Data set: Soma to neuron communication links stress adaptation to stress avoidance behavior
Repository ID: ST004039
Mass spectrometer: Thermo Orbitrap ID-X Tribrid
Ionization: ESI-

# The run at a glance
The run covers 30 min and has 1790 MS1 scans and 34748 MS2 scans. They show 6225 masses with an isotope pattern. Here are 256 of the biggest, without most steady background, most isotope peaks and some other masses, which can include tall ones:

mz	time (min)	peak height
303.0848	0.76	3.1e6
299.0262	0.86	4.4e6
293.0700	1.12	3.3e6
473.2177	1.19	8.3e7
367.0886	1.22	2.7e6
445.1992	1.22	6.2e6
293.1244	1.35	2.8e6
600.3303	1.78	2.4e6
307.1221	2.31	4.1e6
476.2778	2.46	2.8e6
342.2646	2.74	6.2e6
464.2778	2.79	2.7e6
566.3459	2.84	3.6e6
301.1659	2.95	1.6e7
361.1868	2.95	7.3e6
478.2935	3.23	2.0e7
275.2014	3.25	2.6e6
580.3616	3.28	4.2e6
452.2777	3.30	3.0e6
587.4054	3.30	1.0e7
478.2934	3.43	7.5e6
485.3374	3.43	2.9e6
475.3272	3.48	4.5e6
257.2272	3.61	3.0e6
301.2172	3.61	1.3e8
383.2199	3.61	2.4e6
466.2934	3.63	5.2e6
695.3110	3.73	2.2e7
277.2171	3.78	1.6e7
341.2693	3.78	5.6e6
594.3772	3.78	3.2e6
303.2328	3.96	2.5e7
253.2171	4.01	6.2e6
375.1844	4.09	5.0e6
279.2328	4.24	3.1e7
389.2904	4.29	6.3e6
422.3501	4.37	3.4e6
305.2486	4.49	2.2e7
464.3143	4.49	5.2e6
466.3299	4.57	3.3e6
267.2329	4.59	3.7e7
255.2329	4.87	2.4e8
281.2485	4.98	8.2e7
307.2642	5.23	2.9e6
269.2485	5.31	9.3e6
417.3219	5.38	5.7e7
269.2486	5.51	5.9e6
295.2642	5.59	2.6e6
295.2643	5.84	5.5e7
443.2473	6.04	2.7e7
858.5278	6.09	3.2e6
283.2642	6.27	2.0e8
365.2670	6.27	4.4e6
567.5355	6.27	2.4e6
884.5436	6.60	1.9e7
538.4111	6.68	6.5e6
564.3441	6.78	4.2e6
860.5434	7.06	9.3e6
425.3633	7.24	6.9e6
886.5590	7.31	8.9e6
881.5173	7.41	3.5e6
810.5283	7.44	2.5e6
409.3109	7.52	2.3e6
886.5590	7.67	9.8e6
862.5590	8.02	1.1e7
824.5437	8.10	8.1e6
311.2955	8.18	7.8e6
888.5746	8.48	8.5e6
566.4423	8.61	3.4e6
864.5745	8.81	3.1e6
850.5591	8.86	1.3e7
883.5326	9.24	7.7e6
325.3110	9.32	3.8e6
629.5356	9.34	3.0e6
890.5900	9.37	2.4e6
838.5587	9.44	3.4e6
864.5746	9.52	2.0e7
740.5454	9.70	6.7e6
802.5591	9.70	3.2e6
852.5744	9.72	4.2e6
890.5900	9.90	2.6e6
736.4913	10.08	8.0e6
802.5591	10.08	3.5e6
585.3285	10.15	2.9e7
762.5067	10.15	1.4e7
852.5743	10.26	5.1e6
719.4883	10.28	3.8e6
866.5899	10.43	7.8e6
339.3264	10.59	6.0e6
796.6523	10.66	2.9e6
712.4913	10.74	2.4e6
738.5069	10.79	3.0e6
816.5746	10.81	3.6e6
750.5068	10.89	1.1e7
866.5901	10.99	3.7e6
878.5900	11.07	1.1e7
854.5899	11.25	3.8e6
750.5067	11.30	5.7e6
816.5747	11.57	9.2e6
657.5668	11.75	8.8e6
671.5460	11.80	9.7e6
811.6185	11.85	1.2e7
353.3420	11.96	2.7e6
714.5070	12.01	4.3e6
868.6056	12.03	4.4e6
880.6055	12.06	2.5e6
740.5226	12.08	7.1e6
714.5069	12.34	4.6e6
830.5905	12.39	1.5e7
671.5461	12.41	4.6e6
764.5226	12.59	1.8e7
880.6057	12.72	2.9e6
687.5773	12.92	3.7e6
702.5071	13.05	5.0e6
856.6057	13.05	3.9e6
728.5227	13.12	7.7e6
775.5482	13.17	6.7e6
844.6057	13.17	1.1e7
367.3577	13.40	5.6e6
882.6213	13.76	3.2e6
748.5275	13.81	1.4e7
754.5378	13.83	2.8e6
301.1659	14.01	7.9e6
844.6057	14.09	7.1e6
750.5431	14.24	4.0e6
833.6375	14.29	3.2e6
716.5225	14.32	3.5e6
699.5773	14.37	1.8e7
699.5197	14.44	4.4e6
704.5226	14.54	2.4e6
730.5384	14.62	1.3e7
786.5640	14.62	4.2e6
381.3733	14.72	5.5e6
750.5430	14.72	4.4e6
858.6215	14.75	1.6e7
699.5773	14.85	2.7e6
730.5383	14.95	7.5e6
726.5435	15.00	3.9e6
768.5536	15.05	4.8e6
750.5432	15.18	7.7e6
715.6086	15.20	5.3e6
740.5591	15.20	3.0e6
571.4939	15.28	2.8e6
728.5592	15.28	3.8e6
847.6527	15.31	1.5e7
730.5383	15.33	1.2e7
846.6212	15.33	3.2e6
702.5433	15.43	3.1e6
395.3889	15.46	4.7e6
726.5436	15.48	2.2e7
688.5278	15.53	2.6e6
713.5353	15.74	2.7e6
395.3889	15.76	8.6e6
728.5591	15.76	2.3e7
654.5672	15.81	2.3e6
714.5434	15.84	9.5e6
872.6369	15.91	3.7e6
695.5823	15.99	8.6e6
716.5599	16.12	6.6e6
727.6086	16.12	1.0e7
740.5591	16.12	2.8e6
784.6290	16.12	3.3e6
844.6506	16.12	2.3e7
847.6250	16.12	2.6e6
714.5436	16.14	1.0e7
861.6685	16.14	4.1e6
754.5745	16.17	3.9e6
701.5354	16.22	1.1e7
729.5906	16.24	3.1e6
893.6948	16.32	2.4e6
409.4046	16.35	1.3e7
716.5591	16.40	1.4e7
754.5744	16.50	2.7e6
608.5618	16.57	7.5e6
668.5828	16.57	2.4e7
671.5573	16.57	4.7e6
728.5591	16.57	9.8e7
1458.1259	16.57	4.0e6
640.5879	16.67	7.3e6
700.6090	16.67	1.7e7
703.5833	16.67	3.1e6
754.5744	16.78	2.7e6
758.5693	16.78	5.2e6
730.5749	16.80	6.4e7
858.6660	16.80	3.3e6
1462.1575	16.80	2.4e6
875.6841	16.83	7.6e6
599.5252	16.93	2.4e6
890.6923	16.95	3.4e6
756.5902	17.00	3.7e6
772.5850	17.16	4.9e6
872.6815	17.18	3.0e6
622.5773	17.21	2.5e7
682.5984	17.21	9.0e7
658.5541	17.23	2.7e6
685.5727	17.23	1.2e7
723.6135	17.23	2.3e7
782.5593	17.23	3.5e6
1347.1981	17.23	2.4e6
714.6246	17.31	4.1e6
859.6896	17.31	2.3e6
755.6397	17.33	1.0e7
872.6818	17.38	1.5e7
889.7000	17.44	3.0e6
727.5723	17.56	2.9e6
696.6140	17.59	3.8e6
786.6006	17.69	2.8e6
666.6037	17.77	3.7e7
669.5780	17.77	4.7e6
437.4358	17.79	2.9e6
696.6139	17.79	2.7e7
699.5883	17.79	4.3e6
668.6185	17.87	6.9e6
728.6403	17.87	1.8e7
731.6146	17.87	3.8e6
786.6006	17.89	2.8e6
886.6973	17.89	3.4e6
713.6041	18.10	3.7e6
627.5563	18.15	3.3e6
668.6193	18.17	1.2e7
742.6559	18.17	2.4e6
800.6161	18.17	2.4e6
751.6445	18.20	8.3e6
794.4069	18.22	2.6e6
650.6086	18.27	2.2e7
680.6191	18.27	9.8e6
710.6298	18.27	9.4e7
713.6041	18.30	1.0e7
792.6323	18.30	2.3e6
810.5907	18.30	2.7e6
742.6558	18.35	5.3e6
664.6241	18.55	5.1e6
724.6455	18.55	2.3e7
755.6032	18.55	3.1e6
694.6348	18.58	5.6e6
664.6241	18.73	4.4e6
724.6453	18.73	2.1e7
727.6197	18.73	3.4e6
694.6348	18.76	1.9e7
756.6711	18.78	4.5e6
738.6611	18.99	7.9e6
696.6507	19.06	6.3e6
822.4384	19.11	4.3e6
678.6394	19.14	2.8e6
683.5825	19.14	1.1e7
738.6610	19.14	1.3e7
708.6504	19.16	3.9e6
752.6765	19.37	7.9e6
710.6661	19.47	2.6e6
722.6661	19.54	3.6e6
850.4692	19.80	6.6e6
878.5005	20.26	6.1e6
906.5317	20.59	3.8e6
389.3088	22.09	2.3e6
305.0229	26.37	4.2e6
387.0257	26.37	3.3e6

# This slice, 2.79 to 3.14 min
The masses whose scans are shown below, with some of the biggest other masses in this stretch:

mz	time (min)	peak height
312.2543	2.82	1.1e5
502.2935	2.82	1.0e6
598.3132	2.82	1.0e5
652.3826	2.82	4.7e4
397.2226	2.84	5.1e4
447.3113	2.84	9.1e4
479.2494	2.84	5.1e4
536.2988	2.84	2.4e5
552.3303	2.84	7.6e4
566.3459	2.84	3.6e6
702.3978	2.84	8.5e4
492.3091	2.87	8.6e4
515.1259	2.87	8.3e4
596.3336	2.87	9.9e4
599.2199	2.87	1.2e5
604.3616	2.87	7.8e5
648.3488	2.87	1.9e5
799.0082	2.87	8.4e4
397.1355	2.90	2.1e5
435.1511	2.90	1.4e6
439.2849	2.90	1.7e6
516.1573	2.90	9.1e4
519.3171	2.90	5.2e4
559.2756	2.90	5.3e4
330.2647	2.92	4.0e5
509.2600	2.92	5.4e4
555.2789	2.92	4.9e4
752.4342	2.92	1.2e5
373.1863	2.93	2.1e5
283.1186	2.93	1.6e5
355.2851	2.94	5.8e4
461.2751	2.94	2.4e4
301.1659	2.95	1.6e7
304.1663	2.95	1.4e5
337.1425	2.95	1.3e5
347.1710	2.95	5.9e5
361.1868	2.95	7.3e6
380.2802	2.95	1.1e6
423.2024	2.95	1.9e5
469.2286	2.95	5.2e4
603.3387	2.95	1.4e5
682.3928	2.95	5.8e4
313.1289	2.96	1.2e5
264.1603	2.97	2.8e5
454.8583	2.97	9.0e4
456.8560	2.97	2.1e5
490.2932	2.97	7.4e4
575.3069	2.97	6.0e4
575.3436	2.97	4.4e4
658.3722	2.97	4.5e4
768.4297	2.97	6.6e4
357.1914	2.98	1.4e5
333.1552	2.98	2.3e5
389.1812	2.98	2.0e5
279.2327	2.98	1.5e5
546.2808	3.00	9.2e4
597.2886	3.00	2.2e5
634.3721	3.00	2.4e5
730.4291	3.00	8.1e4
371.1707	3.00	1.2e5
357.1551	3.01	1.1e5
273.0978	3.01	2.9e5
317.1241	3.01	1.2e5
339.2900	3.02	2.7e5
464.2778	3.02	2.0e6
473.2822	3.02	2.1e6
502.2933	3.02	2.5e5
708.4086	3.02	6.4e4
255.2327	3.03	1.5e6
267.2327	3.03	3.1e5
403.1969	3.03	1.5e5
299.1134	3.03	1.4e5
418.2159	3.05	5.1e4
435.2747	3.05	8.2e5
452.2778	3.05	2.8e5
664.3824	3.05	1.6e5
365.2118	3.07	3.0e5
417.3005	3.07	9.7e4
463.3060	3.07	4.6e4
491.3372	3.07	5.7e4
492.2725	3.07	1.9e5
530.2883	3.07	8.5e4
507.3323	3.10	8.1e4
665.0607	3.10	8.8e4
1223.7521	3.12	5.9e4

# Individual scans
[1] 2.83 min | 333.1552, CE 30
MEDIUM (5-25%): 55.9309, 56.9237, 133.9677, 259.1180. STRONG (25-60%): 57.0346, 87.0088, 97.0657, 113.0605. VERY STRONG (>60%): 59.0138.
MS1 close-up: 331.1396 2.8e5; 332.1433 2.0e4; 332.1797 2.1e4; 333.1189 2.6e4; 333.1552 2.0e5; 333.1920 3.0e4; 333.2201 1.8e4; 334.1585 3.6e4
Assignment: Tentative composition C15H25O8-. (p = 0.74).
Fragment ions:
  259.1180 = C12H19O6- (C3H6O2 lost)
  113.0605 = C6H9O2-
  97.0657 = C6H9O-
  87.0088 = C3H3O3-
  59.0138 = C2H3O2-
  57.0346 = C3H5O-

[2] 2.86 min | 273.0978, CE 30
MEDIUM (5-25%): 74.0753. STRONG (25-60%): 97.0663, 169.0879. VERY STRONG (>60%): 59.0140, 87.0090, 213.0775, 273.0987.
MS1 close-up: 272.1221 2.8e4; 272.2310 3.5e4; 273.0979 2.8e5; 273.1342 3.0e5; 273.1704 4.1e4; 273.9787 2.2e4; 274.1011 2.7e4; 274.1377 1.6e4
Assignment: Ion formula C12H17O7-; adduct and structure open. (p = 0.99).
Fragment ions:
  273.0987 = precursor
  213.0775 = C10H13O5- (C2H4O2 lost)
  169.0879 = C9H13O3-
  97.0663 = C6H9O-
  87.0090 = C3H3O3-
  59.0140 = C2H3O2-

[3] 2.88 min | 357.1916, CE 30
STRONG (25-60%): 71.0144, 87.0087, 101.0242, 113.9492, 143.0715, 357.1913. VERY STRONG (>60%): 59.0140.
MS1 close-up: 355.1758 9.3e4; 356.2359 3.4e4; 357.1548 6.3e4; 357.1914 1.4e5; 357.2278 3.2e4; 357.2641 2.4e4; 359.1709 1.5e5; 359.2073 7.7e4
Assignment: Ion formula C18H29O7-; adduct and structure open. (p = 0.98).
Fragment ions:
  357.1913 = precursor
  143.0715 = C7H11O3-
  101.0242 = C4H5O3-
  87.0087 = C3H3O3-
  71.0144 = C3H3O2-
  59.0140 = C2H3O2-

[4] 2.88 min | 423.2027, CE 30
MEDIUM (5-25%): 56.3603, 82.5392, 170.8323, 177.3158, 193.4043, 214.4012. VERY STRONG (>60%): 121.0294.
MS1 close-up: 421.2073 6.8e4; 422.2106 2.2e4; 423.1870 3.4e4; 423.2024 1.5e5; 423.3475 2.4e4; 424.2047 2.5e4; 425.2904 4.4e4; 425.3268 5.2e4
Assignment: Tentative composition C22H31O8-. A better scan would help confirm this. (p = 0.89).
Fragment ions:
  121.0294 = C7H5O2-

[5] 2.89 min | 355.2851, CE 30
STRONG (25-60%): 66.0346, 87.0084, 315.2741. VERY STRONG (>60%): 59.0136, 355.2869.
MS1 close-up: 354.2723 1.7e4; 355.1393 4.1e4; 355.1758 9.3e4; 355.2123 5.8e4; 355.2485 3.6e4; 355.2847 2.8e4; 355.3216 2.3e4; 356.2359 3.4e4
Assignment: Ion formula C21H39O4-; adduct and structure open. (p = 0.97).
Fragment ions:
  355.2869 = precursor
  87.0084 = C3H3O3-
  59.0136 = C2H3O2-

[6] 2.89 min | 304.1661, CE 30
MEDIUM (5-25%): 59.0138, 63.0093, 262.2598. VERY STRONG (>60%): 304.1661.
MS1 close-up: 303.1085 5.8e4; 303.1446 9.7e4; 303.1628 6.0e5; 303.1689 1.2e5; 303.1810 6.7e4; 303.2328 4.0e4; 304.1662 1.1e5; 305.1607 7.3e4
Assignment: Tentative composition C16H22N3O3-. Another ion of the same compound would help confirm this. (p = 0.86).
Fragment ions:
  304.1661 = precursor
  63.0093 = CH3O3-
  59.0138 = C2H3O2-

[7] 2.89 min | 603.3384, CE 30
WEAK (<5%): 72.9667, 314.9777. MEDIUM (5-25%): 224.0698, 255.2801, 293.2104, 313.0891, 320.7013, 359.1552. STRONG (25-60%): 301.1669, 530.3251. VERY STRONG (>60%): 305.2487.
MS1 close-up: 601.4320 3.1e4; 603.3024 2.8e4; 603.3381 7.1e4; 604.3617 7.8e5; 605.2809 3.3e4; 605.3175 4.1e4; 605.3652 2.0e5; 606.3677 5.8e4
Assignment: Tentative composition C30H51O12-. A better scan would help confirm this. (p = 0.73).
Fragment ions:
  359.1552 = C13H27O11-
  305.2487 = C20H33O2-

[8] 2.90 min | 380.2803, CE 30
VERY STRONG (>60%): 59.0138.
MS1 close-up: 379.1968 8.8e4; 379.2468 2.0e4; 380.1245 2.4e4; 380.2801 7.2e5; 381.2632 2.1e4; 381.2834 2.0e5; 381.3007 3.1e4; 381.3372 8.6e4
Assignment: Tentative composition C22H38NO4-. (p = 0.81).
Fragment ions:
  59.0138 = C2H3O2-

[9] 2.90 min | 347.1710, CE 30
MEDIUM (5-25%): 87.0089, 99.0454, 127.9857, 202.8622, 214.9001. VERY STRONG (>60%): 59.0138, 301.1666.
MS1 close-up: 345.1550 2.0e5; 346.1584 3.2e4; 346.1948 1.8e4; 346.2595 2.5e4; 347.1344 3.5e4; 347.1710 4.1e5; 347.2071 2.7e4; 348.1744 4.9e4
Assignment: Ion formula C16H27O8-; adduct and structure open. (p = 0.96).
Fragment ions:
  99.0454 = C5H7O2-
  87.0089 = C3H3O3-
  59.0138 = C2H3O2-

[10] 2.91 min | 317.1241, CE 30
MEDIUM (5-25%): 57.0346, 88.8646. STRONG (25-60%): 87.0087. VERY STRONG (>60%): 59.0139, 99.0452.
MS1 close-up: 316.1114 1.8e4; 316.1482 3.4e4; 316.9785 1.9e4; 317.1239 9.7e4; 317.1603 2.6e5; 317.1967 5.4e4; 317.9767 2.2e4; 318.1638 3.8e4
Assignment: Ion formula C14H21O8-; adduct and structure open. (p = 0.95).
Fragment ions:
  99.0452 = C5H7O2-
  87.0087 = C3H3O3-
  59.0139 = C2H3O2-
  57.0346 = C3H5O-

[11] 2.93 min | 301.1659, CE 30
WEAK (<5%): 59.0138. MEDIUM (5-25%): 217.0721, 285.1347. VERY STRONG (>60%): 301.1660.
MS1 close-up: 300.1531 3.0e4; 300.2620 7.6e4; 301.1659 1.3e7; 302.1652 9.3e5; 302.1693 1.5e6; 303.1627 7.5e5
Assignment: Tentative composition C15H25O6-. Another ion of the same compound would help confirm this. (p = 0.72).
Fragment ions:
  301.1660 = precursor
  285.1347 = C14H21O6- (CH4 lost)
  217.0721 = C9H13O6- (C6H12 lost)
  59.0138 = C2H3O2-

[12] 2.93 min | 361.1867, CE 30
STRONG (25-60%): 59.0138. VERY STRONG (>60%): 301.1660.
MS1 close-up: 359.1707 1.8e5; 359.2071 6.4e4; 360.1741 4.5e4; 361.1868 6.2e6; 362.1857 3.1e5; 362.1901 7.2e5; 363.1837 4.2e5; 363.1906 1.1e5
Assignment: Tentative composition C17H29O8-. Another ion of the same compound would help confirm this. (p = 0.65).
Fragment ions:
  301.1660 = C15H25O6- (C2H4O2 lost)
  59.0138 = C2H3O2-

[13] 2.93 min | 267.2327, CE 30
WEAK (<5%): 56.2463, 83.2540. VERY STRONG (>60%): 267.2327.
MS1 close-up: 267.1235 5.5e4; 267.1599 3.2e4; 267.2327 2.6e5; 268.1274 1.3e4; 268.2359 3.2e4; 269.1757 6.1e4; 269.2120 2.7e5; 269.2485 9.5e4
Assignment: Tentative composition C17H31O2-. A better scan would help confirm this.

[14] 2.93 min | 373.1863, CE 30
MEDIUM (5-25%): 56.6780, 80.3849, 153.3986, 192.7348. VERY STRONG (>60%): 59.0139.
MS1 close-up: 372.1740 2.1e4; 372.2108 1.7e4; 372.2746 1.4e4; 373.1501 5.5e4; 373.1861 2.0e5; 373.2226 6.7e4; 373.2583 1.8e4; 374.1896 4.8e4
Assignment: Ion formula C18H29O8-; adduct and structure open. A better scan would help confirm this. (p = 0.97).
Fragment ions:
  59.0139 = C2H3O2-

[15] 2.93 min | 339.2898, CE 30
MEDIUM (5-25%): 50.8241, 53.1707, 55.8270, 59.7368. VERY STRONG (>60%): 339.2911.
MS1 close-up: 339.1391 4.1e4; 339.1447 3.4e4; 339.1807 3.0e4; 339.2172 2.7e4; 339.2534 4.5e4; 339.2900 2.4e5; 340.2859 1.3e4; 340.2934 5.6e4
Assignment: Tentative composition C21H39O3-. A better scan would help confirm this.

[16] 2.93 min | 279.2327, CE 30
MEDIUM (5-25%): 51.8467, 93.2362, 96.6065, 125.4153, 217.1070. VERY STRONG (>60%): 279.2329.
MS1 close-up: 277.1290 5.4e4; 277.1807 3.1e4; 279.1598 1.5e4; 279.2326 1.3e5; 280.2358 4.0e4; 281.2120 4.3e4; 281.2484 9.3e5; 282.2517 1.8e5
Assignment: Tentative composition C18H31O2-. Another ion of the same compound would help confirm this.

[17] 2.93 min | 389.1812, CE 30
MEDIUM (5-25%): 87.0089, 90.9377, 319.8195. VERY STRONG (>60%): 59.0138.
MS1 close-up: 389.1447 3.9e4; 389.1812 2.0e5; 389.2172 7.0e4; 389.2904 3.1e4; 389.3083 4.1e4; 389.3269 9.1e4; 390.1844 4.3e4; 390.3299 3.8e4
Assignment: Ion formula C18H29O9-; adduct and structure open. (p = 0.94).
Fragment ions:
  87.0089 = C3H3O3-
  59.0138 = C2H3O2-

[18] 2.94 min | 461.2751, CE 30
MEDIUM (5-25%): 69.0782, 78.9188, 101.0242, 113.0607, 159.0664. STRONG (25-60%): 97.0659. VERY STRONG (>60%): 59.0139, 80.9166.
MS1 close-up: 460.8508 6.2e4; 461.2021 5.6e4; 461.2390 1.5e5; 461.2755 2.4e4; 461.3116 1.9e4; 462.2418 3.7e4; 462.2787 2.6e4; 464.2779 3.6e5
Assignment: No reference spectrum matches. No formula scored well. The spectrum may be mixed.

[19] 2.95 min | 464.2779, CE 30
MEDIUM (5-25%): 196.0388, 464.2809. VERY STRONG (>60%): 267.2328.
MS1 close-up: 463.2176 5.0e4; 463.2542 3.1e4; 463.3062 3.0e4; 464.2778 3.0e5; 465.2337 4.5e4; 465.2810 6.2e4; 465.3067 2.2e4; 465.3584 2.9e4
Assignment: Level 3: LPE 17:1 | C22H44NO7P | [M-H]-.
Fragment ions:
  464.2809 = precursor
  267.2328 = C17H31O2-
  196.0388 = C5H11NO5P-

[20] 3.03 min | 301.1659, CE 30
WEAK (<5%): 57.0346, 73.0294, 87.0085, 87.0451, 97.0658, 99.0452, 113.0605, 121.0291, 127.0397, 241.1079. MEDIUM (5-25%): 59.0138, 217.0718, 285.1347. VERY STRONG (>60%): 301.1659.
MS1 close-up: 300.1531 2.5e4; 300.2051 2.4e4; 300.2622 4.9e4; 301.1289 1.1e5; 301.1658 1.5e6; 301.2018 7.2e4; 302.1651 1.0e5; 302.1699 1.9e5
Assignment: Comes out with scan 12, and together they fit one molecule, C15H26O6, as [M+CH3COO]- there and [M-H]- here. Without that clue: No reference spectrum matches. Tentative formulas, best first: C15H25O6- 0.64. If right, neutral C15H26O6, [M-H]-. Assuming C15H25O6-: fragments: 285.1347 C14H21O6-, 241.1079 C12H17O5-, 217.0718 C9H13O6-, 127.0397 C6H7O3-, 121.0291 C7H5O2-, 113.0605 C6H9O2-, 99.0452 C5H7O2-, 97.0658 C6H9O-, 87.0451 C4H7O2-, 87.0085 C3H3O3-, 73.0294 C3H5O2-, 59.0138 C2H3O2-, 57.0346 C3H5O-.

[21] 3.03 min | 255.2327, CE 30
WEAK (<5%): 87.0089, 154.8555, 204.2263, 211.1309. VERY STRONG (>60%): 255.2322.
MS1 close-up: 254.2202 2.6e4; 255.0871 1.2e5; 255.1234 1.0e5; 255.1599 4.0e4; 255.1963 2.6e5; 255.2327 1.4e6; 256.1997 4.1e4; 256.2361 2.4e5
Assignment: Ion formula C16H31O2-; adduct and structure open. A better scan would help confirm this.

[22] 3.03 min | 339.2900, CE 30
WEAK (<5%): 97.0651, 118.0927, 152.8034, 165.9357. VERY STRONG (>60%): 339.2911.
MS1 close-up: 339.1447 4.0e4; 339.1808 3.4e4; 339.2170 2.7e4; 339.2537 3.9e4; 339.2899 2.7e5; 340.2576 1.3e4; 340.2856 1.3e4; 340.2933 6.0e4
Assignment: Ion formula C21H39O3-; adduct and structure open.

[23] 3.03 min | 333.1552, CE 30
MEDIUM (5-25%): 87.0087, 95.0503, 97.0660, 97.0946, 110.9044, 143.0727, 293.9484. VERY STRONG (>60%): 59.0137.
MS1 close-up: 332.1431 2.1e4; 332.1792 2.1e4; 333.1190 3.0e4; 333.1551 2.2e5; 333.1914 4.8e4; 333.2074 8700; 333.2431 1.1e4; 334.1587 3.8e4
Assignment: Tentative composition C15H25O8-. (p = 0.69).
Fragment ions:
  97.0660 = C6H9O-
  95.0503 = C6H7O-
  87.0087 = C3H3O3-
  59.0137 = C2H3O2-

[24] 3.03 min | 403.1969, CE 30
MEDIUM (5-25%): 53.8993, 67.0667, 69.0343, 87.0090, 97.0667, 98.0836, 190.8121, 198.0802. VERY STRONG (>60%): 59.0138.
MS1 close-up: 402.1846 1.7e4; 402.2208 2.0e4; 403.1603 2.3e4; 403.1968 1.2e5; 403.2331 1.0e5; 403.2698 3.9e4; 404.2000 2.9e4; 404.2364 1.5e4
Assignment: Ion formula C19H31O9-; adduct and structure open. A better scan would help confirm this. (p = 0.98) The spectrum may be mixed.
Fragment ions:
  97.0667 = C6H9O-
  87.0090 = C3H3O3-
  69.0343 = C4H5O-
  59.0138 = C2H3O2-

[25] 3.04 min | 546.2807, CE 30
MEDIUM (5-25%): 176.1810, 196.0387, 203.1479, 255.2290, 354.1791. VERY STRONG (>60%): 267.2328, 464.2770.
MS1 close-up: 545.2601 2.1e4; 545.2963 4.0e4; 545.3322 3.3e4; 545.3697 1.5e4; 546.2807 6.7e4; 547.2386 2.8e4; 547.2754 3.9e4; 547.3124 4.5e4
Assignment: Comes out with scan 19, and the two masses fit one molecule, C22H44NO7P, as [M-H]- there and [M-H+CH3COONa]- here. From this scan alone: Likely the lipid LPE 18:1 (C23H46NO7P, [M-H+HCOONa]-). Another ion of the same compound would help confirm this. (p = 0.80).
Fragment ions:
  267.2328 = C17H31O2-

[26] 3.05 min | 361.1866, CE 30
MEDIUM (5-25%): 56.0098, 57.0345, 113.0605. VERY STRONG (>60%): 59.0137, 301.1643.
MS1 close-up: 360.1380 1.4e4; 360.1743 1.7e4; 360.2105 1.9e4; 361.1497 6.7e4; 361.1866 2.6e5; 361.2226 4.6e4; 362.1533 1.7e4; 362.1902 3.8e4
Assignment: Ion formula C17H29O8-; adduct and structure open. (p = 0.94).
Fragment ions:
  113.0605 = C6H9O2-
  59.0137 = C2H3O2-
  57.0345 = C3H5O-

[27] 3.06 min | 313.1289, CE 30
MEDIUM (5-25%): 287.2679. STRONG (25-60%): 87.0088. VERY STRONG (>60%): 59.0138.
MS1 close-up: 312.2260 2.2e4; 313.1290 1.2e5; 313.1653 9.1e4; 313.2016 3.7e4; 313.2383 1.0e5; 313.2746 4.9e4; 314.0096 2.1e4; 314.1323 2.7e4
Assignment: Tentative composition C15H21O7-. (p = 0.85) The spectrum may be mixed.
Fragment ions:
  87.0088 = C3H3O3-
  59.0138 = C2H3O2-

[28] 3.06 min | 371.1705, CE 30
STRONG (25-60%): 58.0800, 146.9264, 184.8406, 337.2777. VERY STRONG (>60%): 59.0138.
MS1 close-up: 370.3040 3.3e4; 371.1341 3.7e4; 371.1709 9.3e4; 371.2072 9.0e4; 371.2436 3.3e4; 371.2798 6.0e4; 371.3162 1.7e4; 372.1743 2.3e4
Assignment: Tentative composition C18H27O8-. The spectrum may be mixed.

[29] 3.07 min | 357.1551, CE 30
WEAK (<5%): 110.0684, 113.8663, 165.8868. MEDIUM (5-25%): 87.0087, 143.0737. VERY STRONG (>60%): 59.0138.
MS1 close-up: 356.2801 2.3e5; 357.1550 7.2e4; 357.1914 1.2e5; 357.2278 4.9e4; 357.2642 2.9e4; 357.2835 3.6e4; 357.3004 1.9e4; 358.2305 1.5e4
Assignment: Ion formula C17H25O8-; adduct and structure open. (p = 0.96).
Fragment ions:
  87.0087 = C3H3O3-
  59.0138 = C2H3O2-

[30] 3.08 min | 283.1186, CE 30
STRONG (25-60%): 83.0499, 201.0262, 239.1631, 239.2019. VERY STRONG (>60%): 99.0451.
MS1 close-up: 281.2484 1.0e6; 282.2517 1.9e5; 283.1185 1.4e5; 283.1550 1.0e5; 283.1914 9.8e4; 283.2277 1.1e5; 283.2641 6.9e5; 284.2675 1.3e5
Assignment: Tentative composition C14H19O6-. (p = 0.54) The spectrum may be mixed.
Fragment ions:
  99.0451 = C5H7O2-
  83.0499 = C5H7O-

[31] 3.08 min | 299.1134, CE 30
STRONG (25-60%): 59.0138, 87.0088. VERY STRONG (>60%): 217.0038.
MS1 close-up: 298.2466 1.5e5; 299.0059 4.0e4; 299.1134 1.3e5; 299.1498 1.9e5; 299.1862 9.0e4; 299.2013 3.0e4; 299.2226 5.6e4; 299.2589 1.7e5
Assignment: Ion formula C14H19O7-; adduct and structure open. A better scan would help confirm this. (p = 0.96) The spectrum may be mixed.
Fragment ions:
  87.0088 = C3H3O3-
  59.0138 = C2H3O2-

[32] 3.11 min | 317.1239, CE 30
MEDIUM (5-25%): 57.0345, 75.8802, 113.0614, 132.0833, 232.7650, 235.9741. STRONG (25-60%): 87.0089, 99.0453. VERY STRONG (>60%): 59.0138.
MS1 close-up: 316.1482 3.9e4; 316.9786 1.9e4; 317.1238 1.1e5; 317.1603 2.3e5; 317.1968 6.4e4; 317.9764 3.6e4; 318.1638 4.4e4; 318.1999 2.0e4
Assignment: Ion formula C14H21O8-; adduct and structure open. A better scan would help confirm this. (p = 0.96) The spectrum may be mixed.
Fragment ions:
  113.0614 = C6H9O2-
  99.0453 = C5H7O2-
  87.0089 = C3H3O3-
  59.0138 = C2H3O2-
  57.0345 = C3H5O-

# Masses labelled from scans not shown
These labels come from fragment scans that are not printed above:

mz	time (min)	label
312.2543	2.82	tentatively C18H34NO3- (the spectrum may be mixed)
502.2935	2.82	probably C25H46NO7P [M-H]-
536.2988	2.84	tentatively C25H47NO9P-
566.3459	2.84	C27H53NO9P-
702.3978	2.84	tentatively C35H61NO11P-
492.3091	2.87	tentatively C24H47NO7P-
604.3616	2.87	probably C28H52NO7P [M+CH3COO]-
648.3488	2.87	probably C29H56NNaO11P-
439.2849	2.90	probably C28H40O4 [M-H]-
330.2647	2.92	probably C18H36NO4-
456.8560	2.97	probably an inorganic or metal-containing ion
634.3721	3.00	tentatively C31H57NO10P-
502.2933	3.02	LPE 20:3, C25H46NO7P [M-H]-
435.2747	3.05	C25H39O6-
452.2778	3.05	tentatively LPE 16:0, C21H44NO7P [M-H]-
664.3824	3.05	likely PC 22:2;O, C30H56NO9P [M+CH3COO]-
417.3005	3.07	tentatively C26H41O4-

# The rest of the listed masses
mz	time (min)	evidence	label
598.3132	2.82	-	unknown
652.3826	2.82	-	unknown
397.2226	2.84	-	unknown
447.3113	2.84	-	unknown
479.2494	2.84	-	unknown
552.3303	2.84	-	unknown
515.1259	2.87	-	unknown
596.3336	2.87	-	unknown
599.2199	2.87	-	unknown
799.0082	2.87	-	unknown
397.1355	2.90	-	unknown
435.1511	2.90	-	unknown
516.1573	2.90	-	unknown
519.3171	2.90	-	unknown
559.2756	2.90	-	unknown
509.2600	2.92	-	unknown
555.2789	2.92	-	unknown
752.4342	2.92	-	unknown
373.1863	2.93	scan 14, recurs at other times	probably C18H29O8- (perhaps background, or a peak's tail)
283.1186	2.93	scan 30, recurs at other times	tentatively C14H19O6- (the spectrum may be mixed) (perhaps background, or a peak's tail)
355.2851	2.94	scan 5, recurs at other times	C21H39O4- (perhaps background, or a peak's tail)
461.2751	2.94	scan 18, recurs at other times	unknown (perhaps background, or a peak's tail)
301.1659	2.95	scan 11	tentatively C15H25O6-, which with 347.1710 and 337.1425 fits [M-H]- of C15H26O6
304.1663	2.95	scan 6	tentatively C16H22N3O3-
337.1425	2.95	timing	probably [M+Cl]- of the molecule that gives 301.1659 (tentatively C15H26O6)
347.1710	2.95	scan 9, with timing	probably [M+HCOO]- of the molecule that gives 301.1659 (tentatively C15H26O6)
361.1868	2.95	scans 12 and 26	tentatively C17H29O8-
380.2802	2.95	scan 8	tentatively C22H38NO4-
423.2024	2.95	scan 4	tentatively C22H31O8-
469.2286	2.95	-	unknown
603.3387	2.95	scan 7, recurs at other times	tentatively C30H51O12- (perhaps background, or a peak's tail)
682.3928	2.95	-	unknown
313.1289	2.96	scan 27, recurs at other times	tentatively C15H21O7- (the spectrum may be mixed) (perhaps background, or a peak's tail)
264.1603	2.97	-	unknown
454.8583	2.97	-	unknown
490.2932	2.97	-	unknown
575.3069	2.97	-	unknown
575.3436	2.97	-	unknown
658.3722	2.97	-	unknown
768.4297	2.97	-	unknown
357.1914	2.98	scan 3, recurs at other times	C18H29O7- (perhaps background, or a peak's tail)
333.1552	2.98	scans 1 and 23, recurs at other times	tentatively C15H25O8- (perhaps background, or a peak's tail)
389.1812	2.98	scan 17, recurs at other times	C18H29O9- (perhaps background, or a peak's tail)
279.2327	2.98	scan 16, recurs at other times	tentatively C18H31O2- (perhaps background, or a peak's tail)
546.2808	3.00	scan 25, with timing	likely LPE 18:1, C23H46NO7P [M-H+HCOONa]-, though it may just be [M-H+CH3COONa]- of the molecule that gives 464.2778 (LPE 17:1)
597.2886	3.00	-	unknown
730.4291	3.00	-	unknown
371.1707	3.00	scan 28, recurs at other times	tentatively C18H27O8- (the spectrum may be mixed) (perhaps background, or a peak's tail)
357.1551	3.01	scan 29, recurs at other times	C17H25O8- (perhaps background, or a peak's tail)
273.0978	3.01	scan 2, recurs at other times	C12H17O7- (perhaps background, or a peak's tail)
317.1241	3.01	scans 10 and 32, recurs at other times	C14H21O8- (perhaps background, or a peak's tail)
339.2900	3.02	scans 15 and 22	tentatively C21H39O3-
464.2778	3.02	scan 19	LPE 17:1, C22H44NO7P [M-H]-
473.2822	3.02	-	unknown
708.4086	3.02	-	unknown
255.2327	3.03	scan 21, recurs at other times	probably C16H31O2- (perhaps background, or a peak's tail)
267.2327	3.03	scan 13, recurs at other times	tentatively C17H31O2- (perhaps background, or a peak's tail)
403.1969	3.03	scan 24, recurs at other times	probably C19H31O9- (the spectrum may be mixed) (perhaps background, or a peak's tail)
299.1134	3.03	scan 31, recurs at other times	probably C14H19O7- (the spectrum may be mixed) (perhaps background, or a peak's tail)
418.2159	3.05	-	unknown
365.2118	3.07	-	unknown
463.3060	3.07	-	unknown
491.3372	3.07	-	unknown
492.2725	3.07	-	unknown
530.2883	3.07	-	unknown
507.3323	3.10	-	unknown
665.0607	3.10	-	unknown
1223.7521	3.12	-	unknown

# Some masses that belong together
- At 2.95 min, 3 masses probably come from one molecule, C15H26O6: 301.1659 [M-H]-, 347.1710 [M+HCOO]- and 337.1425 [M+Cl]-.